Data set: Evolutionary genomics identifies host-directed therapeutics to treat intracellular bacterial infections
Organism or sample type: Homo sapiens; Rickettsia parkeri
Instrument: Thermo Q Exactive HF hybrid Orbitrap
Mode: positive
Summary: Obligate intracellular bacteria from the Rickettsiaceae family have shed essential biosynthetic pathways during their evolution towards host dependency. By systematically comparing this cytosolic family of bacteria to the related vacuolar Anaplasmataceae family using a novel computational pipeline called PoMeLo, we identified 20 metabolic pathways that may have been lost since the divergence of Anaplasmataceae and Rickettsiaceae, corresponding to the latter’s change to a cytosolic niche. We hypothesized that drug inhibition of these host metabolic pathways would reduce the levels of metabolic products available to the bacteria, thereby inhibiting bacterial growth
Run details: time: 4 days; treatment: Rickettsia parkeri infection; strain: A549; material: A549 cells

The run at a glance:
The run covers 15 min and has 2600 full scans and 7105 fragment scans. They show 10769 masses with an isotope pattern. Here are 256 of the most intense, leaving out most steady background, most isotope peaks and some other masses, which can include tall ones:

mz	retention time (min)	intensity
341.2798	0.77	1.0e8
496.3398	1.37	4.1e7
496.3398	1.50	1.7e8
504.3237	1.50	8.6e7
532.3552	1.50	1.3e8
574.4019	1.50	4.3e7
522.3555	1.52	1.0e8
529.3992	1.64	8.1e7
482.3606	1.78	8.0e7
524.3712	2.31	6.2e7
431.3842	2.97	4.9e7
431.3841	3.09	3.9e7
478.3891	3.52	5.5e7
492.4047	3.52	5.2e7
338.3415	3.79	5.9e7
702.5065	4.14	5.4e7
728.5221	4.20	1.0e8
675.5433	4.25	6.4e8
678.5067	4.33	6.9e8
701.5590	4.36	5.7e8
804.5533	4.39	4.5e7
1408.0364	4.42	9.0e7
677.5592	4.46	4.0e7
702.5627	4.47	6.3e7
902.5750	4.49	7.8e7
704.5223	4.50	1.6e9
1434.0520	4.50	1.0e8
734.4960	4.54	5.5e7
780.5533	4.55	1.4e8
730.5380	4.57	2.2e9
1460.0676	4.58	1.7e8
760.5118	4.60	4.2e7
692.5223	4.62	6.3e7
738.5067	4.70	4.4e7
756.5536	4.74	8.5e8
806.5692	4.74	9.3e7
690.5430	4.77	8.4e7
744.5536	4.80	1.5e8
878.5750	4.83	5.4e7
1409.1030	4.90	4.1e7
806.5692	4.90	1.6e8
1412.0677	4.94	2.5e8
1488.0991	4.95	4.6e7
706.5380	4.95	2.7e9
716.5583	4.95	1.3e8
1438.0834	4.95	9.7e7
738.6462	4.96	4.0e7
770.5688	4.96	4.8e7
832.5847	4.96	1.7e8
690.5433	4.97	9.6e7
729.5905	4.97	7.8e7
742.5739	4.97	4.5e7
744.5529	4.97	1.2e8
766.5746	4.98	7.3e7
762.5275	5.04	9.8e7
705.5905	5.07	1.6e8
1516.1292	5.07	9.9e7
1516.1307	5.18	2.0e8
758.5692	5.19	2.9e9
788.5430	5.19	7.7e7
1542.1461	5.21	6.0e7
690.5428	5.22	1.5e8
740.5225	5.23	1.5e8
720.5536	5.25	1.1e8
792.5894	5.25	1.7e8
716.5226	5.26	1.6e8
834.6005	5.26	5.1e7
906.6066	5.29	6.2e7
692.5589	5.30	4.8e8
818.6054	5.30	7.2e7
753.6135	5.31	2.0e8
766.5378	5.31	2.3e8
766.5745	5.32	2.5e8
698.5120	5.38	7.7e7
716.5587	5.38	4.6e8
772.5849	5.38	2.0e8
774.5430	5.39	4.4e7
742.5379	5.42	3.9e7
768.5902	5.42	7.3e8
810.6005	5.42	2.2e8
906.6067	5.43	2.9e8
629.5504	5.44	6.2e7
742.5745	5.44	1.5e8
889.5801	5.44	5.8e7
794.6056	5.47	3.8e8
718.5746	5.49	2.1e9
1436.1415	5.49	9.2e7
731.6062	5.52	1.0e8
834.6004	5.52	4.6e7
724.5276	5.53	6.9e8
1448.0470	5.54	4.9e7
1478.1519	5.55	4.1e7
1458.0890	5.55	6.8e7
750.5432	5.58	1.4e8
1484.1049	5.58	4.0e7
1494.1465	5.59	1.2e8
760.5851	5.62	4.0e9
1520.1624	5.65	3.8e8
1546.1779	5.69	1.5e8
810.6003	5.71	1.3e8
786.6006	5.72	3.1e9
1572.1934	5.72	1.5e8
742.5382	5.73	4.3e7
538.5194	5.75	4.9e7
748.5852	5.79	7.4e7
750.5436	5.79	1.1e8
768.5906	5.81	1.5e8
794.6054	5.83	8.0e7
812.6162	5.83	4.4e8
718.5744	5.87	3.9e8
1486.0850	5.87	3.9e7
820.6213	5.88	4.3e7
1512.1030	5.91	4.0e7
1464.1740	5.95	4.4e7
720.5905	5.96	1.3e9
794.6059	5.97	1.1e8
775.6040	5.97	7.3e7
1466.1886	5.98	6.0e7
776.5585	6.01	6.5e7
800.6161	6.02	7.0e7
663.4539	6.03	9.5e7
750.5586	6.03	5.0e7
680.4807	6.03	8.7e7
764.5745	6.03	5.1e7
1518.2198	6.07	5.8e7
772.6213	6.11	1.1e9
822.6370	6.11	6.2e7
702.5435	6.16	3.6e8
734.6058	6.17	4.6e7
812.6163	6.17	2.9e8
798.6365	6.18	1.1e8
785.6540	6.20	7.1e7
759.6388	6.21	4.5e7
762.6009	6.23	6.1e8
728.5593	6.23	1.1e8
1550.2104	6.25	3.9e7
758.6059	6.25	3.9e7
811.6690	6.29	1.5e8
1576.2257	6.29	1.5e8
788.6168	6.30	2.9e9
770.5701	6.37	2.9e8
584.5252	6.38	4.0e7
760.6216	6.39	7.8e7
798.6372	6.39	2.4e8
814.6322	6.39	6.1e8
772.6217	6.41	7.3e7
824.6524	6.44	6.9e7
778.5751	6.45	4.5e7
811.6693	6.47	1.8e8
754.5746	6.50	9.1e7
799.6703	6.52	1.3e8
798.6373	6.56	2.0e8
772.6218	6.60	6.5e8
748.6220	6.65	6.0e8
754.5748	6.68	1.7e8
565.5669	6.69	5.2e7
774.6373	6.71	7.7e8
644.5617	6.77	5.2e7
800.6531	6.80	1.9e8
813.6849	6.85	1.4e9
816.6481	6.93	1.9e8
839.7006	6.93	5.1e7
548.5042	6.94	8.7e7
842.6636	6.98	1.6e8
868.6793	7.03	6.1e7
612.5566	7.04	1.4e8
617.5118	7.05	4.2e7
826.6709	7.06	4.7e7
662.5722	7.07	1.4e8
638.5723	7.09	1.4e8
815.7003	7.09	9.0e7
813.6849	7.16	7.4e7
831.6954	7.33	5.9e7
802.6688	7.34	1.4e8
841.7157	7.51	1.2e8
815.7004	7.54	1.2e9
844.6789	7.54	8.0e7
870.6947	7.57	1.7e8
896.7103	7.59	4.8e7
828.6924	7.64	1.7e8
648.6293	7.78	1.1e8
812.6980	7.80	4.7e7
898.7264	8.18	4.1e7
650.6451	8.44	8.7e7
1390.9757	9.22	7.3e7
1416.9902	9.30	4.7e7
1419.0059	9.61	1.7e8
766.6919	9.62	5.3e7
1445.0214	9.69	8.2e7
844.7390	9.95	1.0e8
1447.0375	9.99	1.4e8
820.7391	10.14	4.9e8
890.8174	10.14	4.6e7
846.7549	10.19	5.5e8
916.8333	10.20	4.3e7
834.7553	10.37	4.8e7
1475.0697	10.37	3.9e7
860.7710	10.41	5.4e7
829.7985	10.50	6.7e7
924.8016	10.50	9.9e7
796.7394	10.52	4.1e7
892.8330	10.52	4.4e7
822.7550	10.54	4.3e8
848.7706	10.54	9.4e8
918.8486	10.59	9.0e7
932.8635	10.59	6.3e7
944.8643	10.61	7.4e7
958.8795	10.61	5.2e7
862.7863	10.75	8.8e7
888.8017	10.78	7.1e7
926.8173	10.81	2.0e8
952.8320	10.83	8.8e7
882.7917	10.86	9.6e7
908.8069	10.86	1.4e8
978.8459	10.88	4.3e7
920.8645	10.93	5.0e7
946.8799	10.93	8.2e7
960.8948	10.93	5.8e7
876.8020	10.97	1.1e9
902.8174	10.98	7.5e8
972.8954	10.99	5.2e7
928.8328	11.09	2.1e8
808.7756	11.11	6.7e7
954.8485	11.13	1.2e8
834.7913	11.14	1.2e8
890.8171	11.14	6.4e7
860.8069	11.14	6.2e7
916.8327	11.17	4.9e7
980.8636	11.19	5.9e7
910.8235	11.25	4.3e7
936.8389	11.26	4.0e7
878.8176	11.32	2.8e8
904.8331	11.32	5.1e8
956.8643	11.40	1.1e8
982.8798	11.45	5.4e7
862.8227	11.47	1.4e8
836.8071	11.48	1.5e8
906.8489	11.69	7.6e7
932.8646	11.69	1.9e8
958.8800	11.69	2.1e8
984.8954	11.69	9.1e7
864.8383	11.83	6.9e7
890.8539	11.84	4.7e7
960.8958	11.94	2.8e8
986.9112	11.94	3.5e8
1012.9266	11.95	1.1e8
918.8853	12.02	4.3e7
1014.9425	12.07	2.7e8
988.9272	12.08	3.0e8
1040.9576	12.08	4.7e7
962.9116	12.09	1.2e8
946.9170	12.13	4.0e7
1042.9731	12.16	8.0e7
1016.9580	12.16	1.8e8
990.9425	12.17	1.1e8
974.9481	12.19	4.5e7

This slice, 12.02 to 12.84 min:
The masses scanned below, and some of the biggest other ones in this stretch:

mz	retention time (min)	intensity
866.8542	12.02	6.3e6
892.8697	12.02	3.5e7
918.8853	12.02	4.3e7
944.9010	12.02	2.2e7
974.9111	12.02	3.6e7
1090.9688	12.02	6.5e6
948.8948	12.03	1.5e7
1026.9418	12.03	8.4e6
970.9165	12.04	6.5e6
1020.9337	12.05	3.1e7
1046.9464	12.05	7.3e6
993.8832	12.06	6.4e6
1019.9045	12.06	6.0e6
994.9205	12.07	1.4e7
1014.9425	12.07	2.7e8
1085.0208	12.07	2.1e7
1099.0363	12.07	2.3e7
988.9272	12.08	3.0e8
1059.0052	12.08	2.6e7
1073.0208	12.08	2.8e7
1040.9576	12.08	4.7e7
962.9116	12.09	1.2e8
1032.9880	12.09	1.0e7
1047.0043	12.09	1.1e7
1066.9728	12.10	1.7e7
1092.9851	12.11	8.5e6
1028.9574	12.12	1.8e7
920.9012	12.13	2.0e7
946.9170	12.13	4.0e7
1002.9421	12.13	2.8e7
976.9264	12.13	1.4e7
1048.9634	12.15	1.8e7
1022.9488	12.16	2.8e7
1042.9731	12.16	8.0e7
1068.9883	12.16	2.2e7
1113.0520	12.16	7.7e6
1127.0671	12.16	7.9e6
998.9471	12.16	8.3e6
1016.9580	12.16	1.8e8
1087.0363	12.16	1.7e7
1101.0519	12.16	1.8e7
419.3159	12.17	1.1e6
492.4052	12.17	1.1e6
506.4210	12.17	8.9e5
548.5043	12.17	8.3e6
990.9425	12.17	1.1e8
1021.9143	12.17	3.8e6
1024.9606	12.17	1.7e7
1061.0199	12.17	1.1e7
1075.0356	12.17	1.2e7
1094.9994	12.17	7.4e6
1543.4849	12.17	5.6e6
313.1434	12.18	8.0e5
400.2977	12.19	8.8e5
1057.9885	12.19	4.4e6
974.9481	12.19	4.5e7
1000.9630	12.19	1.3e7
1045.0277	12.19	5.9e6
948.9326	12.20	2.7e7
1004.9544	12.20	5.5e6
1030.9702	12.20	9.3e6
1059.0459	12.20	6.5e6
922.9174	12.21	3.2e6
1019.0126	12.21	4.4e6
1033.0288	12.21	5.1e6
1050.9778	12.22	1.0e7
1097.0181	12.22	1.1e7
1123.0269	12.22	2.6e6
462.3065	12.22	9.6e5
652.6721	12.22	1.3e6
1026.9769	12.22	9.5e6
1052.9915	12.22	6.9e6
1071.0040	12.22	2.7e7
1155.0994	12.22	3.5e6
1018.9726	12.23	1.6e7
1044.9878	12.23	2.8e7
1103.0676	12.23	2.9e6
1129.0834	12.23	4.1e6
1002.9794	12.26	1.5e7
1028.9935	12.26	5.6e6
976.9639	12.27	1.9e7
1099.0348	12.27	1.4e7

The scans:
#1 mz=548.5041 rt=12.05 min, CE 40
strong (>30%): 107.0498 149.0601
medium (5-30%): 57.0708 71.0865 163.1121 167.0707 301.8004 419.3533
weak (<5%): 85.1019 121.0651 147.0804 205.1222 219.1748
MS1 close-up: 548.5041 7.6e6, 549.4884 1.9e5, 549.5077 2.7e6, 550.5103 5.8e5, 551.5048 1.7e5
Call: Likely Irganox 1076, CCCCCCCCCCCCCCCCCCOC(=O)CCc1cc(C(C)(C)C)c(O)c(C(C)(C)C)c1 or a close isomer (C35H62O3, [M+NH4]+). (p = 0.82). Class: Fatty Acyls.
Peaks:
  57.0708: C4H9+
  71.0865: C5H11+
  107.0498: C7H7O+
  121.0651: C8H9O+
  149.0601: C9H9O2+
  163.1121: C11H15O+
  167.0707: C9H11O3+
  419.3533: C27H47O3+

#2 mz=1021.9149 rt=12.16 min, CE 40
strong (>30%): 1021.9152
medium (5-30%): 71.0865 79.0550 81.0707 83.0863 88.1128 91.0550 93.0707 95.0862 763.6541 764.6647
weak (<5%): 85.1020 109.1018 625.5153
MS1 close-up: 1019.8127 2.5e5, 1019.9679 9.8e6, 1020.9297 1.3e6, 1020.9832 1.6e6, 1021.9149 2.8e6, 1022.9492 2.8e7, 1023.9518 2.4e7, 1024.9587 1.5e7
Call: Low-mass fragments fit 109.1018 C8H13+, 95.0862 C7H11+, 93.0707 C7H9+, 91.0550 C7H7+, 88.1128 C5H14N+, 85.1020 C6H13+, 83.0863 C6H11+, 81.0707 C6H9+, 79.0550 C6H7+, 71.0865 C5H11+. Formula: undetermined. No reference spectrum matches.

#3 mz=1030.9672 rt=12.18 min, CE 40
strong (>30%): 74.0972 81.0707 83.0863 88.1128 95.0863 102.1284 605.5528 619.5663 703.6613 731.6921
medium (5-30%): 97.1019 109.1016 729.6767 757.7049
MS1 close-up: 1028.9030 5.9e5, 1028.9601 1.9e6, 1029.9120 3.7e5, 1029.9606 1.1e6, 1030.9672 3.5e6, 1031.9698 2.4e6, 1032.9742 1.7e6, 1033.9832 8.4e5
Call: Tentative composition C66H126NO6+. What was isolated is the M+2 isotope of that ion. (p = 0.83)

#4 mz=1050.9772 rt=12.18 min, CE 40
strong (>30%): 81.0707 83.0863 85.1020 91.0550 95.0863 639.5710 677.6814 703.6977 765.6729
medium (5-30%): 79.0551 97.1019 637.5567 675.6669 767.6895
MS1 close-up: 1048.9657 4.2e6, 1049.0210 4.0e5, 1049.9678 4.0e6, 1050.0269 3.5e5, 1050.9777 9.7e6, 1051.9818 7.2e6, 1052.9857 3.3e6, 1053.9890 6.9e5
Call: Ion formula C69H128NO5+; adduct and structure open. (p = 0.95). Class: Glycerolipids. A better scan would help confirm this.
Peaks:
  79.0551: C6H7+
  81.0707: C6H9+
  83.0863: C6H11+
  85.1020: C6H13+
  91.0550: C7H7+
  95.0863: C7H11+
  97.1019: C7H13+

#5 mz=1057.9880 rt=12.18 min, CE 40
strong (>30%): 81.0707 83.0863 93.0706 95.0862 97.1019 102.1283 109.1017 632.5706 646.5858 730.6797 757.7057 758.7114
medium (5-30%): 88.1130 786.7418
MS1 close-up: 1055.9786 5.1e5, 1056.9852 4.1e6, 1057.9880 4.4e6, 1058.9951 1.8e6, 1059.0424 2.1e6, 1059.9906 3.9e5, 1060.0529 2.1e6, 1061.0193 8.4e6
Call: Tentative composition C67H129N2O6+. Another ion of the same compound would help confirm this. (p = 0.88).
Peaks:
  81.0707: C6H9+
  83.0863: C6H11+
  88.1130: C5H14N+
  93.0706: C7H9+
  95.0862: C7H11+
  97.1019: C7H13+
  102.1283: C6H16N+
  109.1017: C8H13+
  757.7057: C45H93N2O6+

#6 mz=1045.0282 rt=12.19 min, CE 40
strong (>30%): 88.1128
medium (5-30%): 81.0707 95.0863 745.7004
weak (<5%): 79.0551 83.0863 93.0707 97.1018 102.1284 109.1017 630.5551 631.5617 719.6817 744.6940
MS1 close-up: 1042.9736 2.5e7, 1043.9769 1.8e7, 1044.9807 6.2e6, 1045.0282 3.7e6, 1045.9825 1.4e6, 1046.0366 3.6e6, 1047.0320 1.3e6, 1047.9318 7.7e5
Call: Low-mass fragments fit 95.0863 C7H11+, 88.1128 C5H14N+, 81.0707 C6H9+. Formula: undetermined. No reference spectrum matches. The spectrum may be mixed.

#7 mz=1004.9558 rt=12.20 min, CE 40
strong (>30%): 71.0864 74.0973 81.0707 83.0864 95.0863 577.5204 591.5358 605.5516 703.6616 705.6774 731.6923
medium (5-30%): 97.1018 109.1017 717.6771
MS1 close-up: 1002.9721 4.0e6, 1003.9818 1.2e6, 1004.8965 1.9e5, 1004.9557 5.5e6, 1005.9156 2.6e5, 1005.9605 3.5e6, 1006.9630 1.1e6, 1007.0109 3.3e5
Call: Ion formula C64H126NO6+; adduct and structure open.

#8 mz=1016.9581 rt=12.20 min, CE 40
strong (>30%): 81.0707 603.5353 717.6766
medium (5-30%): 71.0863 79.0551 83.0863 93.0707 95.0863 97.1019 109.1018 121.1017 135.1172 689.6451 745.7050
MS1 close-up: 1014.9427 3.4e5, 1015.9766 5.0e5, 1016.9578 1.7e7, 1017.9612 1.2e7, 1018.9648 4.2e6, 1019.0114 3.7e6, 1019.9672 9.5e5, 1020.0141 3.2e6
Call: Lipid: TG 62:2 (C65H122O6, [M+NH4]+).
Peaks:
  71.0863: C5H11+
  79.0551: C6H7+
  81.0707: C6H9+
  83.0863: C6H11+
  93.0707: C7H9+
  95.0863: C7H11+
  97.1019: C7H13+
  109.1018: C8H13+
  121.1017: C9H13+
  135.1172: C10H15+

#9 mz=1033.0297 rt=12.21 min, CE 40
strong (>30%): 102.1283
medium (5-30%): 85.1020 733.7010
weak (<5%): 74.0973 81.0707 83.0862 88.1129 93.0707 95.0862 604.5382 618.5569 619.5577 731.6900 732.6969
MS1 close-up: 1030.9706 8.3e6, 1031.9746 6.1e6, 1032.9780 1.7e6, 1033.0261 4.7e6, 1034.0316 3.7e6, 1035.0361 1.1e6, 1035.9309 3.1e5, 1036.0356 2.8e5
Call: Low-mass fragments fit 102.1283 C6H16N+, 85.1020 C6H13+. Formula: undetermined. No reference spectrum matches.

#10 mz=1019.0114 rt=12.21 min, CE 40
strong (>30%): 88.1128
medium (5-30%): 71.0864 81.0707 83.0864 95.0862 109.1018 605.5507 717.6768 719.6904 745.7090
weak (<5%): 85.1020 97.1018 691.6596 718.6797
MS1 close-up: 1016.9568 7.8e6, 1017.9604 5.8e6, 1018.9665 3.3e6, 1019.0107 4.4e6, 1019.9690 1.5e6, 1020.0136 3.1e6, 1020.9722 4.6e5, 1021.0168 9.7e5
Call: Low-mass fragments fit 109.1018 C8H13+, 95.0862 C7H11+, 88.1128 C5H14N+, 83.0864 C6H11+, 81.0707 C6H9+, 71.0864 C5H11+. Formula: undetermined. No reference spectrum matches.

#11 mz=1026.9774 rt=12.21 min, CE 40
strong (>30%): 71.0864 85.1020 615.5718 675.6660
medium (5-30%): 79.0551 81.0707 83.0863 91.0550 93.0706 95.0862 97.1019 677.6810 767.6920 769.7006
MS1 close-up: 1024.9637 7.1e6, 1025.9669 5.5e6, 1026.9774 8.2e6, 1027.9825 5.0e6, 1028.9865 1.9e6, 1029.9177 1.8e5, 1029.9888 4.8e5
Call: Tentative composition C67H128NO5+. A better scan would help confirm this. (p = 0.76).
Peaks:
  71.0864: C5H11+
  79.0551: C6H7+
  81.0707: C6H9+
  83.0863: C6H11+
  85.1020: C6H13+
  91.0550: C7H7+
  93.0706: C7H9+
  95.0862: C7H11+
  97.1019: C7H13+
  769.7006: C50H91NO4+•

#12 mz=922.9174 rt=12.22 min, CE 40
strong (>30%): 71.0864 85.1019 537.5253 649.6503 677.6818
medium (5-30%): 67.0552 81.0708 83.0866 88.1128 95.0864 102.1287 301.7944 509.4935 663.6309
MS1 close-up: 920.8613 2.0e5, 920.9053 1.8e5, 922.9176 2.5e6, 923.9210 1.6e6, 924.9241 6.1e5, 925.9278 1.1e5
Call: Low-mass fragments fit 102.1287 C6H16N+, 95.0864 C7H11+, 88.1128 C5H14N+, 85.1019 C6H13+, 83.0866 C6H11+, 81.0708 C6H9+, 71.0864 C5H11+. Formula: undetermined. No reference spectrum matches.

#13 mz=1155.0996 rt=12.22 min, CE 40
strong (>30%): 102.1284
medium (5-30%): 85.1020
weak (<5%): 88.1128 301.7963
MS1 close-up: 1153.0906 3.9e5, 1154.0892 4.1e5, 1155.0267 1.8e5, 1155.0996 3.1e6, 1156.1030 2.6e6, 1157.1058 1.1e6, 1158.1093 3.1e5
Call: Tentative composition C75H144NO6+. (p = 0.79).
Peaks:
  85.1020: C6H13+

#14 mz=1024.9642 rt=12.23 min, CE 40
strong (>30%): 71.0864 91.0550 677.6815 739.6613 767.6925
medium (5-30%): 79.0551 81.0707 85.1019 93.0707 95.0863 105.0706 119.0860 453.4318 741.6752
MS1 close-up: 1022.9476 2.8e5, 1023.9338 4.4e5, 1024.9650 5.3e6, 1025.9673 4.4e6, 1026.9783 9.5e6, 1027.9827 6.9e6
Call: Tentative composition C67H126NO5+. (p = 0.78).
Peaks:
  71.0864: C5H11+
  79.0551: C6H7+
  81.0707: C6H9+
  85.1019: C6H13+
  91.0550: C7H7+
  93.0707: C7H9+
  95.0863: C7H11+
  105.0706: C8H9+
  119.0860: C9H11+
  453.4318: C29H57O3+

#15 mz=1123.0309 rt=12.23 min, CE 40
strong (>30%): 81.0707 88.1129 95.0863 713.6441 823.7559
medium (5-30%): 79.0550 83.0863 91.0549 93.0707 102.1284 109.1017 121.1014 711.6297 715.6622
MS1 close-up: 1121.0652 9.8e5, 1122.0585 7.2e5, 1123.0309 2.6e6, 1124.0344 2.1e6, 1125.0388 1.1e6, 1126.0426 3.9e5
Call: Tentative composition C71H137NNaO6+. Another ion of the same compound would help confirm this. (p = 0.71).
Peaks:
  79.0550: C6H7+
  81.0707: C6H9+
  83.0863: C6H11+
  88.1129: C5H14N+
  91.0549: C7H7+
  93.0707: C7H9+
  95.0863: C7H11+
  102.1284: C6H16N+
  109.1017: C8H13+
  121.1014: C9H13+
  711.6297: C45H84NaO4+
  713.6441: C45H86NaO4+
  823.7559: C53H100NaO4+

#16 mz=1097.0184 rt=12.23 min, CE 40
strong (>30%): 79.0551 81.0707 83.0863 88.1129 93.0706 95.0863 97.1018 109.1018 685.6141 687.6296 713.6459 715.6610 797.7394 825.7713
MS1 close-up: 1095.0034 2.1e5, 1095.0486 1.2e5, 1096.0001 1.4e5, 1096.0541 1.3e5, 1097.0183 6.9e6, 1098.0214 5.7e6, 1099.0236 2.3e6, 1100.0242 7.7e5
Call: Tentative composition C69H135NNaO6+. Another ion of the same compound would help confirm this. (p = 0.69).
Peaks:
  79.0551: C6H7+
  81.0707: C6H9+
  83.0863: C6H11+
  88.1129: C5H14N+
  93.0706: C7H9+
  95.0863: C7H11+
  97.1018: C7H13+
  109.1018: C8H13+
  685.6141: C43H82NaO4+
  687.6296: C43H84NaO4+
  713.6459: C45H86NaO4+
  715.6610: C45H88NaO4+
  797.7394: C51H98NaO4+
  825.7713: C53H102NaO4+

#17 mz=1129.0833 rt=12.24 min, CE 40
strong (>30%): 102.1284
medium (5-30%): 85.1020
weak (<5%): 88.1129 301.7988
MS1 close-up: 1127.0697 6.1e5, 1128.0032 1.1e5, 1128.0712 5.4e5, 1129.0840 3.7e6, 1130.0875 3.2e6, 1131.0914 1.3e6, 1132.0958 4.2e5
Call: Tentative composition C73H142NO6+. (p = 0.83). Class: Glycerolipids.
Peaks:
  85.1020: C6H13+

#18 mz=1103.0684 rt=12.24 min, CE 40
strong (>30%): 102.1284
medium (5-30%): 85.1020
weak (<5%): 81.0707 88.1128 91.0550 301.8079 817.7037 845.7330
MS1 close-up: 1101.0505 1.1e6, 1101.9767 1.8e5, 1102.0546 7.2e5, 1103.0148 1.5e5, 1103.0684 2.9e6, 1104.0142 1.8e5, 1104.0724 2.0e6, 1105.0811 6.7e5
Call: Low-mass fragments fit 102.1284 C6H16N+, 85.1020 C6H13+. Formula: undetermined. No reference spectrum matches.

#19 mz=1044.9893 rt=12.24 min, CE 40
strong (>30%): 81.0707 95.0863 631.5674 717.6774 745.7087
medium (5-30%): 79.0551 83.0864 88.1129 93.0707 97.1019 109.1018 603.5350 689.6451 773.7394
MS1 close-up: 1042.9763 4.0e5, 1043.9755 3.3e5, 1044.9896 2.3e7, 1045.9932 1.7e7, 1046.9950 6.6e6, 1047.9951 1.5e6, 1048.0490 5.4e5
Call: Ion formula C67H130NO6+; adduct and structure open.

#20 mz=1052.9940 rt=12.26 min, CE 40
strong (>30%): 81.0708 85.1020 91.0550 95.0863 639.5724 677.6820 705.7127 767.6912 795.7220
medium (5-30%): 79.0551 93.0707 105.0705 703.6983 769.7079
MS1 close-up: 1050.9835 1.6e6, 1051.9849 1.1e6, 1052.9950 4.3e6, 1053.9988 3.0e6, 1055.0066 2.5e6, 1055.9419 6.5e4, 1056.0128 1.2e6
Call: Tentative composition C69H130NO5+.

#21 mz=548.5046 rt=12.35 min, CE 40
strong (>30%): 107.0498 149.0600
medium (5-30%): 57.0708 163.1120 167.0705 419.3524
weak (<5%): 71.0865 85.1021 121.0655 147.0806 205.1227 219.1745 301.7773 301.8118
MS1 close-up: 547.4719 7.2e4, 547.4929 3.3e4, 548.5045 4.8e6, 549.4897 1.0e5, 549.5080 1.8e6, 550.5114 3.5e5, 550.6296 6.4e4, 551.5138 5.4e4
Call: Likely Irganox 1076, CCCCCCCCCCCCCCCCCCOC(=O)CCc1cc(C(C)(C)C)c(O)c(C(C)(C)C)c1 or a close isomer (C35H62O3, [M+NH4]+). (p = 0.82). Class: Fatty Acyls.
Peaks:
  57.0708: C4H9+
  71.0865: C5H11+
  107.0498: C7H7O+
  121.0655: C8H9O+
  149.0600: C9H9O2+
  163.1120: C11H15O+
  167.0705: C9H11O3+

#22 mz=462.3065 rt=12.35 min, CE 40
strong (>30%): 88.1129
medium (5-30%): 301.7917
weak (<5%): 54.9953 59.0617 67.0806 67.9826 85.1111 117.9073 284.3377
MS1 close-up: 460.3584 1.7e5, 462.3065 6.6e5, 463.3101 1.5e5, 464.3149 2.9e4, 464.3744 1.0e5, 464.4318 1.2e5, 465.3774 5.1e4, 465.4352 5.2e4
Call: Low-mass fragments fit 88.1129 C5H14N+. Formula candidates: C23H44NO8+ 0.30. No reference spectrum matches.

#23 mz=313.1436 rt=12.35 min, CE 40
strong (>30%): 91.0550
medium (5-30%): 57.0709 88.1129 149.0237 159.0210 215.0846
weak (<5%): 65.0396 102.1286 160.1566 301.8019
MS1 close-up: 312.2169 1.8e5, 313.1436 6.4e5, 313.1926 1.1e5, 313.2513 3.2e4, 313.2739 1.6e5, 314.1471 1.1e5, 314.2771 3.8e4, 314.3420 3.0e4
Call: Likely Benzyl butyl phthalate, CCCCOC(=O)c1ccccc1C(=O)OCc1ccccc1 or a close isomer (C19H20O4, [M+H]+). (p = 0.81). Class: Benzene and substituted derivatives.
Peaks:
  57.0709: C4H9+
  91.0550: C7H7+
  149.0237: C8H5O3+

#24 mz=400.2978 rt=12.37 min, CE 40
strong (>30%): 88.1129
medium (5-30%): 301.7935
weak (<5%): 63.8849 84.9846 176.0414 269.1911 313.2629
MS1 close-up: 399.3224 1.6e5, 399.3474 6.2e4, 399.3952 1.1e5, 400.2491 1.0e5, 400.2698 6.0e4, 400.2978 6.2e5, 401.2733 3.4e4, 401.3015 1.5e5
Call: Low-mass fragments fit 88.1129 C5H14N+. Formula candidates: C22H43NO3P+ 0.20. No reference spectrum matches.

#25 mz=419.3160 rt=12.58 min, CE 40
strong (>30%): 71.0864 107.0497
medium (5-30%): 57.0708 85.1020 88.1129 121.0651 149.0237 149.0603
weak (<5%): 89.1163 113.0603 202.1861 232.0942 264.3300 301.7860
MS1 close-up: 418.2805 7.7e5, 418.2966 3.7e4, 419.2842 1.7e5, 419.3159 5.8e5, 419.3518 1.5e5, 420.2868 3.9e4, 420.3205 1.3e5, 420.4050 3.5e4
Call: Ion C26H43O4+, likely [M+H]+ of C26H42O4; structure open. (p = 0.96).
Peaks:
  57.0708: C4H9+
  71.0864: C5H11+
  85.1020: C6H13+
  107.0497: C7H7O+
  121.0651: C8H9O+
  149.0237: C8H5O3+
  149.0603: C9H9O2+

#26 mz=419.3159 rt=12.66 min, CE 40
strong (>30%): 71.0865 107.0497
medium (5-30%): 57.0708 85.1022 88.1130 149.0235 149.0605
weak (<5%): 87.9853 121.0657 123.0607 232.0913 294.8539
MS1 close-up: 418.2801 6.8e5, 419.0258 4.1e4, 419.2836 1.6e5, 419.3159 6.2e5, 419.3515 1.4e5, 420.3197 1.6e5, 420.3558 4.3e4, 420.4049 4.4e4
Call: Ion C26H43O4+, likely [M+H]+ of C26H42O4; structure open. (p = 0.97).
Peaks:
  57.0708: C4H9+
  71.0865: C5H11+
  85.1022: C6H13+
  107.0497: C7H7O+
  149.0235: C8H5O3+
  149.0605: C9H9O2+

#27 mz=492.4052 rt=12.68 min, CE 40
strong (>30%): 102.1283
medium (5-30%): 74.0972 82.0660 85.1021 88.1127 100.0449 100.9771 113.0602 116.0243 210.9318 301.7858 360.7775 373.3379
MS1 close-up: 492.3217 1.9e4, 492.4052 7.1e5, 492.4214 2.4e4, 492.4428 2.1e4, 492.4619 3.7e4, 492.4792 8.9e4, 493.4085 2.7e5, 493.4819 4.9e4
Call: Tentative composition C30H54NO4+. (p = 0.74).
Peaks:
  85.1021: C6H13+
  113.0602: C6H9O2+

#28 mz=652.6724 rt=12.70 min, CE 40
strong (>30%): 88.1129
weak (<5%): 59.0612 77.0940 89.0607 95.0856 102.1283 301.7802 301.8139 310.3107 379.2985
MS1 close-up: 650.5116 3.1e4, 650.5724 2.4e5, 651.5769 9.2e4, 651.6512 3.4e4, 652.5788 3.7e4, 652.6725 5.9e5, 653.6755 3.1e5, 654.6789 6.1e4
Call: Low-mass fragments fit 88.1129 C5H14N+. Formula candidates: C41H86N3O2+ 0.30. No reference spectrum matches.

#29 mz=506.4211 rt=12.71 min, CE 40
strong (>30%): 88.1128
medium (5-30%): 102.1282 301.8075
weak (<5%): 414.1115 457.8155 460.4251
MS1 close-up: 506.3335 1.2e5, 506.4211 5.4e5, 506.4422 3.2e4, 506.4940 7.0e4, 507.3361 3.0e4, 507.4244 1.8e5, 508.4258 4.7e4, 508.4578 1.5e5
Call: Formula candidates: C31H56NO4+ 0.69. The first would be C31H55NO4 as [M+H]+. Assuming C31H56NO4+: fragments: 102.1282 C6H16N+, 88.1128 C5H14N+. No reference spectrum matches.

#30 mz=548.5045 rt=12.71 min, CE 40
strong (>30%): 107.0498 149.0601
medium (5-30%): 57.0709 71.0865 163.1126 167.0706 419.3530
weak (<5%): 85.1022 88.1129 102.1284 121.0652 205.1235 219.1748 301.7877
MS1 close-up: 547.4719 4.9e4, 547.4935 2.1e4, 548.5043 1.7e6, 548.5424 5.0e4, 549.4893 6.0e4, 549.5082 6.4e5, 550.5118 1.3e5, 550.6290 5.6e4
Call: Likely Irganox 1076, CCCCCCCCCCCCCCCCCCOC(=O)CCc1cc(C(C)(C)C)c(O)c(C(C)(C)C)c1 or a close isomer (C35H62O3, [M+NH4]+). (p = 0.82). Class: Fatty Acyls.
Peaks:
  57.0709: C4H9+
  71.0865: C5H11+
  107.0498: C7H7O+
  121.0652: C8H9O+
  149.0601: C9H9O2+
  163.1126: C11H15O+
  167.0706: C9H11O3+
  219.1748: C15H23O+

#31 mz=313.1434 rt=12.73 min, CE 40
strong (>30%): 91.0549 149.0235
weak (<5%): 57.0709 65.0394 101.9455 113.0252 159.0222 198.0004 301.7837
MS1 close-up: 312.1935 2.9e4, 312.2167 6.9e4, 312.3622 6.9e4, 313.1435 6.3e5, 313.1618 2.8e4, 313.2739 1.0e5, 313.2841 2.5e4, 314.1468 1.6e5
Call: Benzyl butyl phthalate, CCCCOC(=O)c1ccccc1C(=O)OCc1ccccc1 or a close isomer (C19H20O4, [M+H]+). (p = 0.97). Class: Benzene and substituted derivatives.
Peaks:
  91.0549: C7H7+
  149.0235: C8H5O3+
Chance of each structure for C19H20O4 [M+H]+:
  Benzyl butyl phthalate, CCCCOC(=O)c1ccccc1C(=O)OCc1ccccc1 (43%)
  not listed (57%)

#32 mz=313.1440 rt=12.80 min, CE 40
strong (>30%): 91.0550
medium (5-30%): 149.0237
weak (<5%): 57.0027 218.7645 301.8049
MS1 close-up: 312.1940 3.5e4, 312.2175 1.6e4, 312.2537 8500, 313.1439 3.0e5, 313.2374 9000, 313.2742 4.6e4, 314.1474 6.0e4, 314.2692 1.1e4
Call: Benzyl butyl phthalate, CCCCOC(=O)c1ccccc1C(=O)OCc1ccccc1 or a close isomer (C19H20O4, [M+H]+). (p = 0.90). Class: Benzene and substituted derivatives.
Peaks:
  91.0550: C7H7+
  149.0237: C8H5O3+

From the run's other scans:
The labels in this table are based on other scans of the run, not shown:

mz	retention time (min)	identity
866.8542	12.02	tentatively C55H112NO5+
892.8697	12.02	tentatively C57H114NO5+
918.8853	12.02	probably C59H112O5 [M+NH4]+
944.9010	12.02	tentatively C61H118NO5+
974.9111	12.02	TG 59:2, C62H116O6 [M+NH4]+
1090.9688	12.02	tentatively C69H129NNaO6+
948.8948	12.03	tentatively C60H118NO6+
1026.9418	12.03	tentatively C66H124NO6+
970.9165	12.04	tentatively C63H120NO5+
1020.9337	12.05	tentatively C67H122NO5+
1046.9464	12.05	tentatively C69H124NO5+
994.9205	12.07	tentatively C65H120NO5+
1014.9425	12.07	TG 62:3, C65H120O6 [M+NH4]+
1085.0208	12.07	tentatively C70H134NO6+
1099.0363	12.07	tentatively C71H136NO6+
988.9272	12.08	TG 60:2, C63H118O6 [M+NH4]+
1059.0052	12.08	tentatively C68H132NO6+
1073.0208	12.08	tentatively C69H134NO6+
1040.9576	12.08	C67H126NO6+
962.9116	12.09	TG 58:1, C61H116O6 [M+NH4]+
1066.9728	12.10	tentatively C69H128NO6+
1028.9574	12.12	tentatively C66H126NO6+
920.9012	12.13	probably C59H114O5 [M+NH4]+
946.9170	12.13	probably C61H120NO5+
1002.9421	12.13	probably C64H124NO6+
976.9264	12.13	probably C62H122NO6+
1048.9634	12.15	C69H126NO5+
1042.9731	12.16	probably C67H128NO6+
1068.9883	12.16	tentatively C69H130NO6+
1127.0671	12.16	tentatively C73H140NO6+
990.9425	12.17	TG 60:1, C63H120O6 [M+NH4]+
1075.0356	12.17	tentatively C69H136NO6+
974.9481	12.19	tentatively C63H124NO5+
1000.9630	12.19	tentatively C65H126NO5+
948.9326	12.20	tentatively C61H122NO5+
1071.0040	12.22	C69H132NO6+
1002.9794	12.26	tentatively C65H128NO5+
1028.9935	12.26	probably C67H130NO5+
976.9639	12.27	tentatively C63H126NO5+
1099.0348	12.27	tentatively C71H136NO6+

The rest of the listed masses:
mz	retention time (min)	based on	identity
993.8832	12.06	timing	probably [M+Na]+ of the molecule that gives 988.9272 (TG 60:2)
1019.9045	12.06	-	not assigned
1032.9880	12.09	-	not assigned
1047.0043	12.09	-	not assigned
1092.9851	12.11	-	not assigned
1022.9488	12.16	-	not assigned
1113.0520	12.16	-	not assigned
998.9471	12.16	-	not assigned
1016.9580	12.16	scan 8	TG 62:2, C65H122O6 [M+NH4]+
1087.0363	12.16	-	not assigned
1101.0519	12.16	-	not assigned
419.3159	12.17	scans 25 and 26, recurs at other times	probably C26H42O4 [M+H]+ (perhaps background, or a peak's tail)
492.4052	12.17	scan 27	tentatively C30H54NO4+
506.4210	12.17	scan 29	not assigned
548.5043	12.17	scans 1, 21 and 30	likely Irganox 1076 or an isomer, C35H62O3 [M+NH4]+, usually a lab contaminant
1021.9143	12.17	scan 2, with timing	probably [M+Na]+ of the molecule that gives 1016.9580 (TG 62:2)
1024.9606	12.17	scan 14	tentatively C67H126NO5+
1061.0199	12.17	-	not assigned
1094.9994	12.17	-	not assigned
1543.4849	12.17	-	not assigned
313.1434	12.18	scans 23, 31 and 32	likely Benzyl butyl phthalate or an isomer, C19H20O4 [M+H]+, usually a lab contaminant
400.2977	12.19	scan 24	not assigned
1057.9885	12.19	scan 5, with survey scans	probably an isotope peak of 1056.9861, and not the ion that its scan alone suggests
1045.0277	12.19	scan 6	not assigned
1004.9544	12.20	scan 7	probably C64H126NO6+
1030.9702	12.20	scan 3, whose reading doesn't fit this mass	not assigned
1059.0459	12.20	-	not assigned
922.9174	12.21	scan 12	not assigned
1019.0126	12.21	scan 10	not assigned
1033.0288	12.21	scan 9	not assigned
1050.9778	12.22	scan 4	probably C69H128NO5+
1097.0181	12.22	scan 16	tentatively C69H135NNaO6+
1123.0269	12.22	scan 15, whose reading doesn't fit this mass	not assigned
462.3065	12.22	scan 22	not assigned
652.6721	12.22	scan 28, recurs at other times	not assigned (perhaps background, or a peak's tail)
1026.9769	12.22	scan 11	tentatively C67H128NO5+
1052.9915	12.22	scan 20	tentatively C69H130NO5+
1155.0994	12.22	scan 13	tentatively C75H144NO6+
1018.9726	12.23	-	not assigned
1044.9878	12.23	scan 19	probably C67H130NO6+
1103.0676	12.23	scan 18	not assigned
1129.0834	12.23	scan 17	tentatively C73H142NO6+

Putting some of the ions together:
- At 12.08 min, 2 masses probably come from one molecule, TG 60:2 (C63H118O6): 988.9272 [M+NH4]+ and 993.8832 [M+Na]+.
- At 12.16 min, 2 masses probably come from one molecule, TG 62:2 (C65H122O6): 1016.9580 [M+NH4]+ and 1021.9143 [M+Na]+.